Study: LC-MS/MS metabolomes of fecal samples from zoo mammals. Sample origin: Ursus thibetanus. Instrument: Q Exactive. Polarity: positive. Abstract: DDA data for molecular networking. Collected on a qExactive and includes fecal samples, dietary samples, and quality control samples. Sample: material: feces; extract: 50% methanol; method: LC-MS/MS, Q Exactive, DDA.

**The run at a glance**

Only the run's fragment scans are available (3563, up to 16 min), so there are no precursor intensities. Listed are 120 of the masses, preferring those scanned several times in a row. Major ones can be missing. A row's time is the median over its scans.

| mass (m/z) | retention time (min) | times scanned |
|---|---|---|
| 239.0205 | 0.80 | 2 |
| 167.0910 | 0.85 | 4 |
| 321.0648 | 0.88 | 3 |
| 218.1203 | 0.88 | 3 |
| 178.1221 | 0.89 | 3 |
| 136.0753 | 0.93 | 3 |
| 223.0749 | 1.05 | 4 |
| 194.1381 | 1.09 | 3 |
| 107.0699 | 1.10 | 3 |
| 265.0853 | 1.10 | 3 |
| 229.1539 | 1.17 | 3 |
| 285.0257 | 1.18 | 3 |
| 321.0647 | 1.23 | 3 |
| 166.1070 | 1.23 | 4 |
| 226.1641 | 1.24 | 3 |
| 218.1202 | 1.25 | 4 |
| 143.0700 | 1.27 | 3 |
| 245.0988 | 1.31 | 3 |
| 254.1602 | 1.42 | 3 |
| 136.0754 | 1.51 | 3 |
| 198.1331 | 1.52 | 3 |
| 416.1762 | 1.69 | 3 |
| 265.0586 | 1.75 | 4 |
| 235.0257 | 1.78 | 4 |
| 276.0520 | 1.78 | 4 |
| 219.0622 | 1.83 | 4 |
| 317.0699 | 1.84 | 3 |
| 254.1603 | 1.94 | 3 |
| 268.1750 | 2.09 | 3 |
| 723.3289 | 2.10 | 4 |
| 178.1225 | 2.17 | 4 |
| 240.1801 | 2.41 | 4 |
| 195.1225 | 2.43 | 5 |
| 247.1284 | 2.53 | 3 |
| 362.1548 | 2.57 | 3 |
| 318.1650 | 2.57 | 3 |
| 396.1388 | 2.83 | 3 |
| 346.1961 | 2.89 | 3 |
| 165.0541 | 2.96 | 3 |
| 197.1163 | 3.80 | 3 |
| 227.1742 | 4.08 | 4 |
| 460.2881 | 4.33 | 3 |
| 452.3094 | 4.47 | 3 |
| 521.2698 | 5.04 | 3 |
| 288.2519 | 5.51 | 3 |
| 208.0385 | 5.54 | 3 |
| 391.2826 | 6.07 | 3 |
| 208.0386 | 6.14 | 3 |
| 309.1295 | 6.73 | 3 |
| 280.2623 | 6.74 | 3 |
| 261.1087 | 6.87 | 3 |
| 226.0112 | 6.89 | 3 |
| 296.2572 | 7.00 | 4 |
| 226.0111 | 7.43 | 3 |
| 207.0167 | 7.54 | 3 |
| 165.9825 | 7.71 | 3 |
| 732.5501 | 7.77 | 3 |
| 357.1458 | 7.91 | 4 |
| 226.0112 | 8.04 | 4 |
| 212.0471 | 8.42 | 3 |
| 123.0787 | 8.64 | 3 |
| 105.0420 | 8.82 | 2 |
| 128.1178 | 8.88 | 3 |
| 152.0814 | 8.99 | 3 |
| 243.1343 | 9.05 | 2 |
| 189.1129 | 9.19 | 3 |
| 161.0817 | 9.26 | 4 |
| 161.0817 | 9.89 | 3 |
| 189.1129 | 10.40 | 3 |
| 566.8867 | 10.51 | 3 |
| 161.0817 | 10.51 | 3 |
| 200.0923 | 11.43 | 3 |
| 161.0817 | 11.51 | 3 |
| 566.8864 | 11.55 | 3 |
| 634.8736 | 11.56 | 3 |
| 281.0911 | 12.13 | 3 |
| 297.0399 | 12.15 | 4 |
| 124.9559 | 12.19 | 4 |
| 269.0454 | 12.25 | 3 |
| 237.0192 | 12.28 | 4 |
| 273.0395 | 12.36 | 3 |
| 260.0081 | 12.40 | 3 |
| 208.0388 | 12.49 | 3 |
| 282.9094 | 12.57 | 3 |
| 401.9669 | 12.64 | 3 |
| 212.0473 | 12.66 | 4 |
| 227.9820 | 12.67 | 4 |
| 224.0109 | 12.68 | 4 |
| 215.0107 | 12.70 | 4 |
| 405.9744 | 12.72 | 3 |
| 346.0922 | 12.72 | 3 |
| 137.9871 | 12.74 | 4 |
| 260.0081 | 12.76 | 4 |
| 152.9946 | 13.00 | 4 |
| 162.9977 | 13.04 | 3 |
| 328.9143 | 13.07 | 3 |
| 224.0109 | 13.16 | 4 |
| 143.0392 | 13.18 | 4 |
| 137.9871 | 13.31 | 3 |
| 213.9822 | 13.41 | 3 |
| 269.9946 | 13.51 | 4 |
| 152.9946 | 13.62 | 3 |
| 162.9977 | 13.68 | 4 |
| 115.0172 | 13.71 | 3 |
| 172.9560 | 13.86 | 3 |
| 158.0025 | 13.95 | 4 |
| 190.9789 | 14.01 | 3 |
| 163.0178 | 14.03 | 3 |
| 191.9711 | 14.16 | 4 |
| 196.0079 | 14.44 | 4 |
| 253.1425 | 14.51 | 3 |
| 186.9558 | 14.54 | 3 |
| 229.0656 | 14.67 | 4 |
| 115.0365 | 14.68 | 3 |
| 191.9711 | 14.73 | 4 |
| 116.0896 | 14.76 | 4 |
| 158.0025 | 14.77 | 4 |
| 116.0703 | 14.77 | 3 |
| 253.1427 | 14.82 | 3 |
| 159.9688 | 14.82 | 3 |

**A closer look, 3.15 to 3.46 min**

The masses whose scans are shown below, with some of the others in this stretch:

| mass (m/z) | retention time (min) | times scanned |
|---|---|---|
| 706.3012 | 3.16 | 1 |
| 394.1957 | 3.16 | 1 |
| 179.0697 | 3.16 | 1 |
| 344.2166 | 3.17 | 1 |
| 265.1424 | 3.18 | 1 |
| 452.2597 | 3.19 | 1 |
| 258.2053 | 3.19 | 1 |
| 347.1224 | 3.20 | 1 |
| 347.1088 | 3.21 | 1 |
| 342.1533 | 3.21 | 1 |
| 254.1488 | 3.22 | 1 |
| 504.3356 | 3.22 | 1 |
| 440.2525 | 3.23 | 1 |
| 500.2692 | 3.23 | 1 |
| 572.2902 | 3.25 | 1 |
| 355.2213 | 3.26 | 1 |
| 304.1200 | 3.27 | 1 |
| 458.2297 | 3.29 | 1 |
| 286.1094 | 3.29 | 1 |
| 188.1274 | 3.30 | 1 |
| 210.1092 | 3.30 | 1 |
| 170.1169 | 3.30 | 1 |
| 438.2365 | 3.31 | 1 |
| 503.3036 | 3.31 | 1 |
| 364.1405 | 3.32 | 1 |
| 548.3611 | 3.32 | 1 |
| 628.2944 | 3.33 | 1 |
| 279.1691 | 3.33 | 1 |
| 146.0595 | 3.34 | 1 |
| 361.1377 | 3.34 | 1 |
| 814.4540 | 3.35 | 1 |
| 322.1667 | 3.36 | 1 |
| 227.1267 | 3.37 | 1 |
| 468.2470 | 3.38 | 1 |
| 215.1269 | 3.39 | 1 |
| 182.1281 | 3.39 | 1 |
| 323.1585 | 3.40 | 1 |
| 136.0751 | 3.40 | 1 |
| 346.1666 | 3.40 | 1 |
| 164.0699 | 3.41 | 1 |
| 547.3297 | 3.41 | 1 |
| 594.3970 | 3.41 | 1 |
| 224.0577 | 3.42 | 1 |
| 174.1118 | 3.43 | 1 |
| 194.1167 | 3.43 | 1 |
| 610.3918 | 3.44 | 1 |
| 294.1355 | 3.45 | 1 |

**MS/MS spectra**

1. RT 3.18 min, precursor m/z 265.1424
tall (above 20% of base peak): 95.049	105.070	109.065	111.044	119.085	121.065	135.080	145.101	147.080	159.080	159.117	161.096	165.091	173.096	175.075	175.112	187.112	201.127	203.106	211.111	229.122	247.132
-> Ion formula C15H21O4+; adduct and structure open. Estimated probability 1.00.
Peak assignments: 95.049: C6H7O+ (C9H14O3 lost); 105.070: C8H9+ (C7H12O4 lost); 109.065: C7H9O+ (C8H12O3 lost); 111.044: C6H7O2+ (C9H14O2 lost); 119.085: C9H11+ (C6H10O4 lost); 121.065: C8H9O+ (C7H12O3 lost); 135.080: C9H11O+ (C6H10O3 lost); 145.101: C11H13+ (C4H8O4 lost); 147.080: C10H11O+ (C5H10O3 lost); 159.080: C11H11O+ (C4H10O3 lost); 159.117: C12H15+ (C3H6O4 lost); 161.096: C11H13O+ (C4H8O3 lost); 165.091: C10H13O2+ (C5H8O2 lost); 173.096: C12H13O+ (C3H8O3 lost); 175.075: C11H11O2+ (C4H10O2 lost); 175.112: C12H15O+ (C3H6O3 lost); 187.112: C13H15O+ (C2H6O3 lost); 201.127: C14H17O+ (CH2O2 + H2O lost); 203.106: C13H15O2+ (C2H6O2 lost); 211.111: C15H15O+ (3 H2O lost); 229.122: C15H17O2+ (2 H2O lost); 247.132: C15H19O3+ (H2O lost)

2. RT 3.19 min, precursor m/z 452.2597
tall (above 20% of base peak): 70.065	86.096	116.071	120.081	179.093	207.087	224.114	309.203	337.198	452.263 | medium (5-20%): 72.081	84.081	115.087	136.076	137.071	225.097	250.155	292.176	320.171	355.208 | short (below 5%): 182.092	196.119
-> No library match. Formula: undetermined. Fragments with one fitting formula: 137.071 C7H9N2O+, 136.076 C8H10NO+, 120.081 C8H10N+, 116.071 C5H10NO2+, 115.087 C5H11N2O+, 86.096 C5H12N+, 84.081 C5H10N+, 72.081 C4H10N+, 70.065 C4H8N+.

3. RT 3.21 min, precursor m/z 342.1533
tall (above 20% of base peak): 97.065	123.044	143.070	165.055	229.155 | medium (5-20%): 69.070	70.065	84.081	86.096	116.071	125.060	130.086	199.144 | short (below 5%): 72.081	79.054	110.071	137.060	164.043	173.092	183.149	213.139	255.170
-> Ion C16H24NO7+, likely [M+NH4]+ of C16H20O7; structure open. Estimated probability 0.99.
Peak assignments: 69.070: C5H9+; 97.065: C6H9O+; 123.044: C7H7O2+; 125.060: C7H9O2+; 143.070: C7H11O3+ (C9H13NO4 lost); 165.055: C9H9O3+ (C7H15NO4 lost)

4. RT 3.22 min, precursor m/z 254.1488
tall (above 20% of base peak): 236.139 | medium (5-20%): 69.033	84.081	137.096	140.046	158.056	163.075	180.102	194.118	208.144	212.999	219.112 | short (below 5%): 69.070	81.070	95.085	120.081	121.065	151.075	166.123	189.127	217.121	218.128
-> Ion C12H20N3O3+, likely [M+H]+ of C12H19N3O3; structure open. Estimated probability 0.93.
Peak assignments: 69.033: C4H5O+ (C8H15N3O2 lost); 81.070: C6H9+ (C6H11N3O3 lost); 84.081: C5H10N+ (C7H10N2O3 lost); 137.096: C9H13O+ (C3H7N3O2 lost); 140.046: C5H6N3O2+ (C7H14O lost); 158.056: C5H8N3O3+ (C7H12 lost); 163.075: C10H11O2+ (C2H9N3O lost); 166.123: C10H16NO+ (C2H4N2O2 lost); 180.102: C10H14NO2+ (C2H6N2O lost); 194.118: C11H16NO2+ (CH4N2O lost); 208.144: C11H18N3O+ (CH2O2 lost); 219.112: C12H15N2O2+ (H2O + NH3 lost); 236.139: C12H18N3O2+ (H2O lost)

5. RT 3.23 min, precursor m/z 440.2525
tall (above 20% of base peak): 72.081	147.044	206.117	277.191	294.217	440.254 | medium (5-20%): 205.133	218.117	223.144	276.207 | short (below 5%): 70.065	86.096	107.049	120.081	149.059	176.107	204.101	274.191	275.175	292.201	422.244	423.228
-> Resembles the [M+H]+ spectrum of Dicoumaroyl Spermidine (O=C(C=Cc1ccc(O)cc1)NCCCCNCCCNC(=O)C=Cc1ccc(O)cc1, m/z 438.2387); the precursor differs by +H2. (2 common, 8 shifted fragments) Ion C25H34N3O4+, neutral C25H33N3O4. Treat the relationship as a lead only.
Peak assignments: 72.081: C4H10N+; 147.044: C9H7O2+; 149.059: C9H9O2+; 204.101: C12H14NO2+; 205.133: C12H17N2O+; 206.117: C12H16NO2+; 223.144: C12H19N2O2+; 274.191: C16H24N3O+ (C9H10O3 lost); 275.175: C16H23N2O2+ (C9H11NO2 lost); 276.207: C16H26N3O+ (C9H8O3 lost); 277.191: C16H25N2O2+ (C9H9NO2 lost); 292.201: C16H26N3O2+ (C9H8O2 lost); 294.217: C16H28N3O2+ (C9H6O2 lost); 440.254: C25H34N3O4+ precursor

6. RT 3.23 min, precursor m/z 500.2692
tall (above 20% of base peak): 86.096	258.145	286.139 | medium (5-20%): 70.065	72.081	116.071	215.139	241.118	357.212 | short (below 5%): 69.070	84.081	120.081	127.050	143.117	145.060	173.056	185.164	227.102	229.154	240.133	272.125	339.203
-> Ion C22H38N5O8+, likely [M+H]+ of C22H37N5O8; structure open. Estimated probability 0.98.
Possible structures for C22H37N5O8 [M+H]+ (probability): CCC(C)C(NC(=O)CNC(=O)C(N)CC(=O)O)C(=O)NC(C(=O)N1CCCC1C(=O)O)C(C)C (in silico) 12%; other 88%
Peak assignments: 70.065: C4H8N+; 72.081: C4H10N+; 86.096: C5H12N+; 116.071: C5H10NO2+; 173.056: C6H9N2O4+; 215.139: C10H19N2O3+; 240.133: C11H18N3O3+; 241.118: C11H17N2O4+; 258.145: C11H20N3O4+; 286.139: C12H20N3O5+; 357.212: C16H29N4O5+ (C6H9NO3 lost)

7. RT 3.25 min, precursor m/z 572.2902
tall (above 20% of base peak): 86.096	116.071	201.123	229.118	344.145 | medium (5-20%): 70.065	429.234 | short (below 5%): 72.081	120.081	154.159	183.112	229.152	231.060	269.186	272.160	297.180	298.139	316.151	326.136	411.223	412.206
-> Ion C25H42N5O10+, likely [M+H]+ of C25H41N5O10; structure open. Estimated probability 0.99. Likely class: Polypeptides.
Peak assignments: 70.065: C4H8N+; 86.096: C5H12N+; 116.071: C5H10NO2+; 183.112: C9H15N2O2+; 201.123: C9H17N2O3+; 229.118: C10H17N2O4+; 297.180: C15H25N2O4+; 344.145: C14H22N3O7+; 429.234: C19H33N4O7+ (C6H9NO3 lost)

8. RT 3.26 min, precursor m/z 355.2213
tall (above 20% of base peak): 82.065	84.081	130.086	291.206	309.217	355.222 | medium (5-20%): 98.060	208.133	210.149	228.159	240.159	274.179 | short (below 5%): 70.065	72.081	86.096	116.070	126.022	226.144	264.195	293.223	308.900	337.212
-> Tentative composition C18H31N2O5+. Another ion of the same compound would help confirm this. Estimated probability 0.82.
Peak assignments: 82.065: C5H8N+; 84.081: C5H10N+; 98.060: C5H8NO+; 130.086: C6H12NO2+; 208.133: C12H18NO2+ (C6H13NO3 lost); 210.149: C12H20NO2+ (C6H11NO3 lost); 228.159: C12H22NO3+ (C6H9NO2 lost); 240.159: C13H22NO3+ (C5H9NO2 lost); 274.179: C17H24NO2+; 291.206: C17H27N2O2+ (CH2O2 + H2O lost); 309.217: C17H29N2O3+ (CH2O2 lost); 355.222: C18H31N2O5+ precursor

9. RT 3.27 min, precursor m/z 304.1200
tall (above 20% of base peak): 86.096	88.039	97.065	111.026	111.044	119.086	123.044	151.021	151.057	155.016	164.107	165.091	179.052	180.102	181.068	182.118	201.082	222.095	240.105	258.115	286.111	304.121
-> Ion formula C13H22NO5S+; adduct and structure open. Estimated probability 0.99.
Peak assignments: 86.096: C5H12N+; 88.039: C3H6NO2+; 97.065: C6H9O+; 111.026: C6H7S+ (C7H15NO5 lost); 111.044: C6H7O2+ (C7H15NO3S lost); 119.086: C9H11+ (C4H11NO5S lost); 123.044: C7H7O2+ (C6H15NO3S lost); 151.021: C8H7OS+; 151.057: C9H11S+ (C4H11NO5 lost); 155.016: C7H7O2S+ (C6H15NO3 lost); 164.107: C10H14NO+ (C3H8O4S lost); 165.091: C10H13O2+ (C3H9NO3S lost); 179.052: C10H11OS+; 180.102: C10H14NO2+ (C3H8O3S lost); 181.068: C10H13OS+ (C3H9NO4 lost); 182.118: C10H16NO2+ (C3H6O3S lost); 222.095: C12H16NOS+; 240.105: C12H18NO2S+ (CH2O2 + H2O lost); 258.115: C12H20NO3S+ (CH2O2 lost); 286.111: C13H20NO4S+ (H2O lost); 304.121: C13H22NO5S+ precursor

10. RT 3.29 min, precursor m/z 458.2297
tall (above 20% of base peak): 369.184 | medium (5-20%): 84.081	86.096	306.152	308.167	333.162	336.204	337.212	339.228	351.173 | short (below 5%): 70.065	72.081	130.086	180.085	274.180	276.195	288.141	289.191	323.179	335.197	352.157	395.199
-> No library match. Formula candidates: C21H36N3O6S+, score 0.51. Top candidate: [M+H]+ of C21H35N3O6S. Under C21H36N3O6S+: fragment formulas: 369.184 C18H29N2O4S+, 351.173 C18H27N2O3S+, 339.228 C18H31N2O4+, 337.212 C18H29N2O4+, 333.162 C18H25N2O2S+, 308.167 C17H26NO2S+, 306.152 C17H24NO2S+, 276.195 C17H26NO2+, 86.096 C5H12N+, 84.081 C5H10N+, 70.065 C4H8N+.

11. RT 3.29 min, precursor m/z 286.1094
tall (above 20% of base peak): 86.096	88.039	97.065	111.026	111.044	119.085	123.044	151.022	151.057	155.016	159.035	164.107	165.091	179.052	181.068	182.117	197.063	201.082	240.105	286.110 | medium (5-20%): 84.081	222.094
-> Ion formula C13H20NO4S+; adduct and structure open. Estimated probability 0.92. Likely class: Carboxylic acids and derivatives.
Peak assignments: 84.081: C5H10N+; 86.096: C5H12N+; 88.039: C3H6NO2+ (C10H14O2S lost); 97.065: C6H9O+ (C7H11NO3S lost); 111.026: C6H7S+ (C7H13NO4 lost); 111.044: C6H7O2+ (C7H13NO2S lost); 119.085: C9H11+ (C4H9NO4S lost); 123.044: C7H7O2+ (C6H13NO2S lost); 151.022: C8H7OS+ (C5H13NO3 lost); 151.057: C9H11S+ (C4H9NO4 lost); 155.016: C7H7O2S+ (C6H13NO2 lost); 164.107: C10H14NO+ (C3H6O3S lost); 165.091: C10H13O2+ (C3H7NO2S lost); 179.052: C10H11OS+ (C3H9NO3 lost); 181.068: C10H13OS+ (C3H7NO3 lost); 182.117: C10H16NO2+ (C3H4O2S lost); 197.063: C10H13O2S+ (C3H7NO2 lost); 222.094: C12H16NOS+ (CH2O2 + H2O lost); 240.105: C12H18NO2S+ (CH2O2 lost); 286.110: C13H20NO4S+ precursor

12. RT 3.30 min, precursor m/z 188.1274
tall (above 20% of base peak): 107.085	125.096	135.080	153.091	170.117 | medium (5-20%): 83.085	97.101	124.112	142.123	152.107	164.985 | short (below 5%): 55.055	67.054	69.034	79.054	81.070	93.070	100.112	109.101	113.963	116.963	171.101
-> [M+H]+ of C9H17NO3; best candidate, uncertain: 9-amino-9-oxononanoic acid, NC(=O)CCCCCCCC(=O)O. Estimated probability 0.53.
Possible structures for C9H17NO3 [M+H]+ (probability): 9-amino-9-oxononanoic acid, NC(=O)CCCCCCCC(=O)O 53%; 8-amino-7-oxononanoic acid, CC(N)C(=O)CCCCCC(=O)O 7%; 8-amino-2-methyl-8-oxooctanoic acid, CC(CCCCCC(N)=O)C(=O)O 5%; other 35%
Peak assignments: 83.085: C6H11+ (C3H7NO3 lost); 97.101: C7H13+ (C2H5NO3 lost); 107.085: C8H11+; 124.112: C8H14N+ (CH2O2 + H2O lost); 125.096: C8H13O+ (CH5NO2 lost); 135.080: C9H11O+ (2 H2O + NH3 lost); 142.123: C8H16NO+ (CH2O2 lost); 152.107: C9H14NO+ (2 H2O lost); 153.091: C9H13O2+ (H2O + NH3 lost); 170.117: C9H16NO2+ (H2O lost)

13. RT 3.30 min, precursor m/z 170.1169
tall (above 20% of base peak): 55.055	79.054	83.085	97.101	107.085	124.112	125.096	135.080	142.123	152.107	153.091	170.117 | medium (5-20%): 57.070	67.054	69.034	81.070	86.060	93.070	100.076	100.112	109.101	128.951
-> Appears at about the same time as scan 12, and together they fit one molecule, C9H17NO3, as [M+H]+ there and [M+H-H2O]+ here. The ion is then C9H16NO2+.
Peak assignments: 55.055: C4H7+ (C5H9NO2 lost); 57.070: C4H9+ (C5H7NO2 lost); 67.054: C5H7+ (C4H9NO2 lost); 69.034: C4H5O+ (C5H11NO lost); 79.054: C6H7+ (C3H9NO2 lost); 81.070: C6H9+ (C3H7NO2 lost); 83.085: C6H11+ (C3H5NO2 lost); 86.060: C4H8NO+ (C5H8O lost); 93.070: C7H9+ (C2H7NO2 lost); 97.101: C7H13+ (C2H3NO2 lost); 100.076: C5H10NO+ (C4H6O lost); 100.112: C6H14N+ (C3H2O2 lost); 107.085: C8H11+ (CH5NO2 lost); 109.101: C8H13+ (CH3NO2 lost); 124.112: C8H14N+ (CH2O2 lost); 125.096: C8H13O+ (CH3NO lost); 135.080: C9H11O+ (H2O + NH3 lost); 142.123: C8H16NO+ (CO lost); 152.107: C9H14NO+ (H2O lost); 153.091: C9H13O2+ (NH3 lost); 170.117: C9H16NO2+ precursor

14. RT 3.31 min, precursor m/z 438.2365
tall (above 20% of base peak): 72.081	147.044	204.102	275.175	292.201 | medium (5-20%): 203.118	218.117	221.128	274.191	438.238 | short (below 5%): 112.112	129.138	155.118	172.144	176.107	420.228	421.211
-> C25H31N3O4, [M+H]+: Dicoumaroyl Spermidine or an isomer (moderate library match). O=C(C=Cc1ccc(O)cc1)NCCCCNCCCNC(=O)C=Cc1ccc(O)cc1.
Peak assignments: 72.081: C4H10N+; 129.138: C7H17N2+; 147.044: C9H7O2+; 172.144: C8H18N3O+; 203.118: C12H15N2O+; 204.102: C12H14NO2+; 221.128: C12H17N2O2+; 274.191: C16H24N3O+ (C9H8O3 lost); 275.175: C16H23N2O2+ (C9H9NO2 lost); 292.201: C16H26N3O2+ (C9H6O2 lost); 420.228: C25H30N3O3+ (H2O lost); 421.211: C25H29N2O4+ (NH3 lost); 438.238: C25H32N3O4+ precursor

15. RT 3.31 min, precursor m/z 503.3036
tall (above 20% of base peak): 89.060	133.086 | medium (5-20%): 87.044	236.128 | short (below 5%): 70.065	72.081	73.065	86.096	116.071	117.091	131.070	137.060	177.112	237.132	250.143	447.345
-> Formula C22H46O12, ion [M+H]+. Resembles undecaethylene glycol (OCCOCCOCCOCCOCCOCCOCCOCCOCCOCCOCCO) but not peak for peak; possibly an isomer. Class: Organooxygen compounds.
Peak assignments: 87.044: C4H7O2+; 89.060: C4H9O2+; 117.091: C6H13O2+; 131.070: C6H11O3+; 133.086: C6H13O3+; 177.112: C8H17O4+

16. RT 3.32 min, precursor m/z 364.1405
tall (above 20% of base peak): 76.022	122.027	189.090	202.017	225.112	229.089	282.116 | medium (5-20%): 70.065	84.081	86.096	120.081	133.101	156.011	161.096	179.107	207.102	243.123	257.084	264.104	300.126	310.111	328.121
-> Ion C15H26NO7S+, likely [M+H]+ of C15H25NO7S; structure open. Estimated probability 0.95. Likely class: Carboxylic acids and derivatives.
Peak assignments: 70.065: C4H8N+; 76.022: C2H6NS+; 84.081: C5H10N+; 86.096: C5H12N+; 120.081: C8H10N+; 122.027: C3H8NO2S+; 133.101: C10H13+; 156.011: C6H6NO2S+; 161.096: C11H13O+; 179.107: C11H15O2+ (C4H11NO5S lost); 202.017: C7H8NO4S+ (C8H18O3 lost); 207.102: C12H15O3+; 225.112: C12H17O4+ (C3H9NO3S lost); 229.089: C11H17O3S+ (C4H9NO4 lost); 243.123: C12H19O5+ (C3H7NO2S lost); 257.084: C12H17O4S+ (C3H9NO3 lost); 282.116: C14H20NO3S+; 300.126: C14H22NO4S+ (CH2O2 + H2O lost); 310.111: C15H20NO4S+ (3 H2O lost); 328.121: C15H22NO5S+ (2 H2O lost)

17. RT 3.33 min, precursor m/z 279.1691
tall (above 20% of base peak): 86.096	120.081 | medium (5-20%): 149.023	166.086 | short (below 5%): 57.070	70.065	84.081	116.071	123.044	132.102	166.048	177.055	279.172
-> [M+H]+ of H-Leu-Phe-OH (C15H22N2O3); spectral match. CC(C)CC(N)C(=O)NC(Cc1ccccc1)C(=O)O A positional isomer or stereoisomer could give the same spectrum.
Peak assignments: 70.065: C4H8N+; 84.081: C5H10N+ (C10H13NO3 lost); 86.096: C5H12N+ (C10H11NO3 lost); 116.071: C5H10NO2+ (C10H13NO lost); 120.081: C8H10N+ (C7H13NO3 lost); 132.102: C6H14NO2+ (C9H9NO lost); 149.023: C8H5O3+ (C7H18N2 lost); 166.086: C9H12NO2+ (C6H11NO lost); 279.172: C15H23N2O3+ precursor

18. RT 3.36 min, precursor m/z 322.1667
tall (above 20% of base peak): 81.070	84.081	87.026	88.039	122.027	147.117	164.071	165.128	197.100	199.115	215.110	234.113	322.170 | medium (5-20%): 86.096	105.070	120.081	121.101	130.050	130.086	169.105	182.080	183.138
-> Ion C14H28NO5S+, likely [M+H]+ of C14H27NO5S; structure open. Estimated probability 0.91. Likely class: Carboxylic acids and derivatives.
Peak assignments: 81.070: C6H9+; 84.081: C5H10N+; 86.096: C5H12N+; 87.026: C4H7S+; 88.039: C3H6NO2+; 105.070: C8H9+; 120.081: C8H10N+; 121.101: C9H13+; 122.027: C3H8NO2S+; 130.050: C5H8NO3+ (C9H20O2S lost); 130.086: C6H12NO2+ (C8H16O3S lost); 147.117: C11H15+; 164.071: C9H10NO2+; 165.128: C11H17O+; 169.105: C10H17S+ (C4H11NO5 lost); 183.138: C11H19O2+ (C3H9NO3S lost); 197.100: C11H17OS+; 199.115: C11H19OS+ (C3H9NO4 lost); 215.110: C11H19O2S+ (C3H9NO3 lost); 322.170: C14H28NO5S+ precursor

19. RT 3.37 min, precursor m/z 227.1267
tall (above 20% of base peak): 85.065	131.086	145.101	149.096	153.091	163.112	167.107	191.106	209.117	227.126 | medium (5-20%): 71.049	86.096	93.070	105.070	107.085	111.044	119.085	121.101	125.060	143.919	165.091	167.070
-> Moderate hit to 12-hydroxyjasmonic acid, O=C(O)CC1CCC(=O)C1CC=CCCO; C12H18O4 as [M+H]+. The formula is firmer than the structure. Belongs to Lipids and lipid-like molecules > Fatty Acyls.
Peak assignments: 71.049: C4H7O+ (C8H12O3 lost); 85.065: C5H9O+ (C7H10O3 lost); 93.070: C7H9+ (C5H10O4 lost); 105.070: C8H9+ (C4H10O4 lost); 111.044: C6H7O2+ (C6H12O2 lost); 119.085: C9H11+ (C3H8O4 lost); 125.060: C7H9O2+ (C5H10O2 lost); 131.086: C10H11+; 145.101: C11H13+; 149.096: C10H13O+ (C2H6O3 lost); 163.112: C11H15O+ (CH2O2 + H2O lost); 165.091: C10H13O2+ (C2H6O2 lost); 167.107: C10H15O2+ (C2H4O2 lost); 191.106: C12H15O2+ (2 H2O lost); 209.117: C12H17O3+ (H2O lost); 227.126: C12H19O4+ precursor

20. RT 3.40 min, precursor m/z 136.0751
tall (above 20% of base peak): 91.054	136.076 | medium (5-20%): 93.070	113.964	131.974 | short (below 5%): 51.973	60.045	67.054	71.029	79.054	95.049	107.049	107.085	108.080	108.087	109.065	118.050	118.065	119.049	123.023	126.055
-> Ion formula C8H10NO+; adduct and structure open. May be an in-source fragment. Estimated probability 1.00.
Peak assignments: 79.054: C6H7+ (C2H3NO lost); 91.054: C7H7+ (CH3NO lost); 93.070: C7H9+ (HNCO lost); 95.049: C6H7O+ (C2H3N lost); 108.080: C7H10N+ (CO lost); 136.076: C8H10NO+ precursor

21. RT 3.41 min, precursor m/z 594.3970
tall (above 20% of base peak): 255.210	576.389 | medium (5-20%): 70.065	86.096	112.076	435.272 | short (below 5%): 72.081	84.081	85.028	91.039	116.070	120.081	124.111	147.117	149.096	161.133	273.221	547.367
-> Ion C33H56NO8+, likely [M+H]+ of C33H55NO8; structure open. Estimated probability 0.84. Likely class: Steroids and steroid derivatives.
Possible structures for C33H55NO8 [M+H]+ (probability): CC1CNC2(OC3CC4C5CCC6CC(OC7OC(CO)C(O)C(O)C7O)CCC6(C)C5CCC4(C)C3C2C)C(O)C1 (in silico) 12%; other 88%
Peak assignments: 70.065: C4H8N+; 86.096: C5H12N+; 112.076: C6H10NO+; 255.210: C19H27+; 435.272: C25H39O6+ (C8H17NO2 lost); 576.389: C33H54NO7+ (H2O lost)

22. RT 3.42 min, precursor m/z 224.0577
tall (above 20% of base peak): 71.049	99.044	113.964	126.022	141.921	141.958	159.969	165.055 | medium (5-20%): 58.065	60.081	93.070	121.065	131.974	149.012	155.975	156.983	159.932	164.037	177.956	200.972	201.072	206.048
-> Ion C7H14NO5S+, likely [M+H]+ of C7H13NO5S; structure open. Estimated probability 0.97.
Possible structures for C7H13NO5S [M+H]+ (probability): 2-(4-oxopentanoylamino)ethanesulfonic acid, CC(=O)CCC(=O)NCCS(=O)(=O)O (in silico) 7%; O=CCCCC(=O)NCCS(=O)(=O)O (in silico) 3%; other 90%
Peak assignments: 58.065: C3H8N+ (C4H6O5S lost); 60.081: C3H10N+ (C4H4O5S lost); 71.049: C4H7O+ (C3H7NO4S lost); 93.070: C7H9+; 99.044: C5H7O2+ (C2H7NO3S lost); 113.964: C3NO2S+; 126.022: C2H8NO3S+ (C5H6O2 lost); 164.037: C5H10NO3S+ (C2H4O2 lost); 206.048: C7H12NO4S+ (H2O lost)

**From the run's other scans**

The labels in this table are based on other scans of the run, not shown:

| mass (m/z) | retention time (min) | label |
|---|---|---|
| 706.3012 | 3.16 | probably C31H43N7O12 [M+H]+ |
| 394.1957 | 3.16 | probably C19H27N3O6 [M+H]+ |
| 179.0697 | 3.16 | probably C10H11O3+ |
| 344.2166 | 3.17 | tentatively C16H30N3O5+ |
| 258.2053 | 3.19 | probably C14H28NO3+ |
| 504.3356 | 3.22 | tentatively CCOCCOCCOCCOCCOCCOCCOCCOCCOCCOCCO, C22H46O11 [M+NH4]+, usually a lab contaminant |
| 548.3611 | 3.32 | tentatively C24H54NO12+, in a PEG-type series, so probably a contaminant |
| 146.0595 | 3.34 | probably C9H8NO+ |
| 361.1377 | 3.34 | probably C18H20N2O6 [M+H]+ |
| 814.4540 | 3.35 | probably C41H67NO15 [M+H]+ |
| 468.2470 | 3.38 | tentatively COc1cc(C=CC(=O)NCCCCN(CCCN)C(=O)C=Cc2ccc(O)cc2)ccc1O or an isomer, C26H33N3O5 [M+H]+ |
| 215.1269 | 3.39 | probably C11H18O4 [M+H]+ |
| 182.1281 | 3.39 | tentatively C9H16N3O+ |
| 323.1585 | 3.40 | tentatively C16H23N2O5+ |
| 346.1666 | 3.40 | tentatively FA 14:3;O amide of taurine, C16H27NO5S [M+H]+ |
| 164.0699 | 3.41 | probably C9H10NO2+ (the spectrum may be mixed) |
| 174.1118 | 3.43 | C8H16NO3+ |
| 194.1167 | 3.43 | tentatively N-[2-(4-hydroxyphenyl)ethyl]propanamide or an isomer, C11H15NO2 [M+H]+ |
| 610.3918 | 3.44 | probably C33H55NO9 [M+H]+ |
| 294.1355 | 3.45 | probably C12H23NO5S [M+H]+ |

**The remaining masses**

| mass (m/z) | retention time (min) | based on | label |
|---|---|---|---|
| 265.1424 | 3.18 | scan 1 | C15H21O4+ |
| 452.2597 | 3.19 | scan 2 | unknown |
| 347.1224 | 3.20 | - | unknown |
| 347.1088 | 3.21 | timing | probably [M+Na]+ of the molecule that gives 342.1533 (C16H20O7) |
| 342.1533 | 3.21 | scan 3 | probably C16H20O7 [M+NH4]+ |
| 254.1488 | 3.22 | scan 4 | probably C12H19N3O3 [M+H]+ |
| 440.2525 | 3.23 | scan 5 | probably C25H33N3O4 [M+H]+ |
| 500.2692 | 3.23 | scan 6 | probably C22H37N5O8 [M+H]+ |
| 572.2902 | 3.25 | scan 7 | probably C25H41N5O10 [M+H]+ |
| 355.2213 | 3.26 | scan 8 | tentatively C18H31N2O5+ |
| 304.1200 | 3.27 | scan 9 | C13H22NO5S+ |
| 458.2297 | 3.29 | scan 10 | unknown |
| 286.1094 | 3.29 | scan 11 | C13H20NO4S+ |
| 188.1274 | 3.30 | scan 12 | tentatively 9-amino-9-oxononanoic acid, C9H17NO3 [M+H]+ |
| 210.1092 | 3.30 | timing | probably [M+Na]+ of the molecule that gives 188.1274 (tentatively 9-amino-9-oxononanoic acid) |
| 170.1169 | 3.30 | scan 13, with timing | probably [M+H-H2O]+ of the molecule that gives 188.1274 (tentatively 9-amino-9-oxononanoic acid) |
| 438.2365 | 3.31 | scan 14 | tentatively Dicoumaroyl Spermidine or an isomer, C25H31N3O4 [M+H]+ |
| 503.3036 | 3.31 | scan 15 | tentatively undecaethylene glycol or an isomer, C22H46O12 [M+H]+, usually a lab contaminant |
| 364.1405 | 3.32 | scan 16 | probably C15H25NO7S [M+H]+ |
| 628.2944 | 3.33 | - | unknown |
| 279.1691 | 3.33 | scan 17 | putatively H-Leu-Phe-OH or an isomer, C15H22N2O3 [M+H]+ |
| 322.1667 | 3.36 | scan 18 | probably C14H27NO5S [M+H]+ |
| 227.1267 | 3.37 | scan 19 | tentatively 12-hydroxyjasmonic acid or an isomer, C12H18O4 [M+H]+ |
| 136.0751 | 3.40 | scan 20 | C8H10NO+ |
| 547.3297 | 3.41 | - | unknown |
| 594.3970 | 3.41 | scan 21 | probably C33H55NO8 [M+H]+ |
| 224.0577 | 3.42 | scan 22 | probably C7H13NO5S [M+H]+ |

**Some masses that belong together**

- At 3.21 min, 2 masses probably come from one molecule, C16H20O7: 342.1533 [M+NH4]+ and 347.1088 [M+Na]+.
- At 3.30 min, 3 masses probably come from one molecule, tentatively 9-amino-9-oxononanoic acid (C9H17NO3): 188.1274 [M+H]+, 210.1092 [M+Na]+ and 170.1169 [M+H-H2O]+.